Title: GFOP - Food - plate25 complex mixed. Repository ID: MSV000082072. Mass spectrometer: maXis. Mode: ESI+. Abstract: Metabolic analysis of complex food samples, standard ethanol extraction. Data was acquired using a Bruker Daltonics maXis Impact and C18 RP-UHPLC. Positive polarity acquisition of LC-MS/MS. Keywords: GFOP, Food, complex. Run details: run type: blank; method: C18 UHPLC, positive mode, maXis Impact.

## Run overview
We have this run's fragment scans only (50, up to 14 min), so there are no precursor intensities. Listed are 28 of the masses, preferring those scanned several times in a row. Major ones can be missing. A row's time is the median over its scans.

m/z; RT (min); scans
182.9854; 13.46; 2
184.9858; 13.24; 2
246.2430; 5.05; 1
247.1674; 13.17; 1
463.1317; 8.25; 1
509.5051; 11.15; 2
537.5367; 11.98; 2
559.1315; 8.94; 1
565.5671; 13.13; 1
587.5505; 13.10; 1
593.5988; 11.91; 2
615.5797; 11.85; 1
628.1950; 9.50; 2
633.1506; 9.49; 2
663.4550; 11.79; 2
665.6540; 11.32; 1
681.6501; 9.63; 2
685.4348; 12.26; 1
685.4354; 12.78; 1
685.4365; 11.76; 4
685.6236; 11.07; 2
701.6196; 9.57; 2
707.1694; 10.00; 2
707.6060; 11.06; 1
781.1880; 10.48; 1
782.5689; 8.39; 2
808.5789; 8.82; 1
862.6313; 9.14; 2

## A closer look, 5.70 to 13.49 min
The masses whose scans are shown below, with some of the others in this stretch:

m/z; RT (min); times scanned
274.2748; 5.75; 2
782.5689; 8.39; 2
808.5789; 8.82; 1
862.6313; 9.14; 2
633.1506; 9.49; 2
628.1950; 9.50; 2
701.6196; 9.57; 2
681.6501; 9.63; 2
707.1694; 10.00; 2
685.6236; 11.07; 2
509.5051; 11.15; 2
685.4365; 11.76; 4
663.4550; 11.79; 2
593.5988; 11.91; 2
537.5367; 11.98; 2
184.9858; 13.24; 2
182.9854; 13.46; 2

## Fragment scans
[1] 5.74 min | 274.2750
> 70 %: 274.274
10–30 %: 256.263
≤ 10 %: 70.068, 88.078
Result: Ion formula C16H36NO2+; adduct and structure open. Confidence 1.00.
Fragment ions: 274.274 precursor; 256.263 C16H34NO+ loss of H2O

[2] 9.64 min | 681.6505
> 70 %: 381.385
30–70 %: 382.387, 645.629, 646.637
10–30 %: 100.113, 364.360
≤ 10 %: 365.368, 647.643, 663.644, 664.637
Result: Tentatively CCCCCCC(O)CCCCCCCCCCC(=O)NCCCCCCNC(=O)CCCCCCCCCCC(O)CCCCCC or a related isomer (C42H84N2O4, [M+H]+). Confidence 0.51. Likely class: Fatty Acyls.
Fragment ions: 645.629 C42H81N2O2+ loss of 2 H2O; 381.385 C24H49N2O+

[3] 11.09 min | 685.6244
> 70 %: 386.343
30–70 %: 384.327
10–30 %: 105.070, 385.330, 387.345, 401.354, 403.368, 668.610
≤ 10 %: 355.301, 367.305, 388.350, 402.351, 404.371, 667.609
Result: Best ion formula, uncertain: C44H81N2O3+. Confidence 0.59.
Structure candidates for C44H80N2O3 [M+H]+, most likely first: CCCCCCCCCCCCCCCCCC(=O)NCc1cccc(CNC(=O)CCCCCCCCCCC(O)CCCCCC)c1: 0.26; not listed: 0.74
Fragment ions: 667.609 C44H79N2O2+ loss of H2O; 403.368 C26H47N2O+; 401.354 C26H45N2O+; 386.343 C26H44NO+; 384.327 C26H42NO+; 355.301 C25H39O+; 105.070 C8H9+

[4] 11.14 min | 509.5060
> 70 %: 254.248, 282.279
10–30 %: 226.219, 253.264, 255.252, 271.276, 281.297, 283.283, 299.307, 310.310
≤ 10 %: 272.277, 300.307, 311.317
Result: Tentatively N-[2-(tetradecanoylamino)ethyl]hexadecanamide, CCCCCCCCCCCCCCCC(=O)NCCNC(=O)CCCCCCCCCCCCC or a related isomer (C32H64N2O2, [M+H]+). Confidence 0.50. Likely class: Fatty Acyls.
Fragment ions: 310.310 C20H40NO+ loss of C12H25NO; 299.307 C18H39N2O+; 282.279 C18H36NO+; 254.248 C16H32NO+; 253.264 C16H33N2+

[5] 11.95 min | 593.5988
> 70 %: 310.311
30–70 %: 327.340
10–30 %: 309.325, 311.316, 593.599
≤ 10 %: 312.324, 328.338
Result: Tentatively CCCCCCCCCCCCCCCCCC(=O)NCCNC(=O)CCCCCCCCCCCCCCCCC or a related isomer (C38H76N2O2, [M+H]+). Confidence 0.68. Likely class: Fatty Acyls.
Fragment ions: 593.599 precursor; 312.324 C20H42NO+; 310.311 C20H40NO+; 309.325 C20H41N2+

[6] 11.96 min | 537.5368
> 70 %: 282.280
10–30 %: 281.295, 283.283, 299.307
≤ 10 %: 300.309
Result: Tentatively N-[2-(hexadecanoylamino)ethyl]hexadecanamide, CCCCCCCCCCCCCCCC(=O)NCCNC(=O)CCCCCCCCCCCCCCC or a related isomer (C34H68N2O2, [M+H]+). Confidence 0.68. Likely class: Fatty Acyls.
Fragment ions: 282.280 C18H36NO+; 281.295 C18H37N2+

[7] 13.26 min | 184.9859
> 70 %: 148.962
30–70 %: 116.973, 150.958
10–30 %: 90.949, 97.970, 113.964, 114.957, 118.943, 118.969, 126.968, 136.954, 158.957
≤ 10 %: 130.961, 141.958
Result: Likely inorganic or metal-containing ion. Confidence 0.80.

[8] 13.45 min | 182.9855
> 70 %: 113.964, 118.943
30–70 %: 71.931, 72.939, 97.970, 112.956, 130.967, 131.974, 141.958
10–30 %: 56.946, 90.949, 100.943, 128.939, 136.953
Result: Likely inorganic or metal-containing ion. Confidence 0.80.

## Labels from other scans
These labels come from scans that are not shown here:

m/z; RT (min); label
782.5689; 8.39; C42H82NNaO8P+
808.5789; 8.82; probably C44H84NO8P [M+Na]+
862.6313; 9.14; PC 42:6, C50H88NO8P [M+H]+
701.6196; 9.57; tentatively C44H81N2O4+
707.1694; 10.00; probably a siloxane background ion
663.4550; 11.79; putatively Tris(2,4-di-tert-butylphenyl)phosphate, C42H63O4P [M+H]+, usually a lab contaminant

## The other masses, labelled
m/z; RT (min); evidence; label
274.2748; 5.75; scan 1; C16H36NO2+
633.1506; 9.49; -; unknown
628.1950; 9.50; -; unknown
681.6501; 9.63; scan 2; tentatively CCCCCCC(O)CCCCCCCCCCC(=O)NCCCCCCNC(=O)CCCCCCCCCCC(O)CCCCCC or an isomer, C42H84N2O4 [M+H]+, usually a lab contaminant
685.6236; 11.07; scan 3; tentatively C44H81N2O3+
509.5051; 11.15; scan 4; tentatively N-[2-(tetradecanoylamino)ethyl]hexadecanamide or an isomer, C32H64N2O2 [M+H]+, usually a lab contaminant
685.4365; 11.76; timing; probably [M+Na]+ of the molecule that gives 663.4550 (putatively Tris(2,4-di-tert-butylphenyl)phosphate), usually a lab contaminant
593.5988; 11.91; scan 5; tentatively CCCCCCCCCCCCCCCCCC(=O)NCCNC(=O)CCCCCCCCCCCCCCCCC or an isomer, C38H76N2O2 [M+H]+, usually a lab contaminant
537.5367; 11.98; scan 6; tentatively N-[2-(hexadecanoylamino)ethyl]hexadecanamide or an isomer, C34H68N2O2 [M+H]+, usually a lab contaminant
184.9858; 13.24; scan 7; probably an inorganic or metal-containing ion
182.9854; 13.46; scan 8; probably an inorganic or metal-containing ion

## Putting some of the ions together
- At 11.79 min, 2 masses probably come from one molecule, putatively Tris(2,4-di-tert-butylphenyl)phosphate (C42H63O4P), usually a lab contaminant: 663.4550 [M+H]+ and 685.4365 [M+Na]+.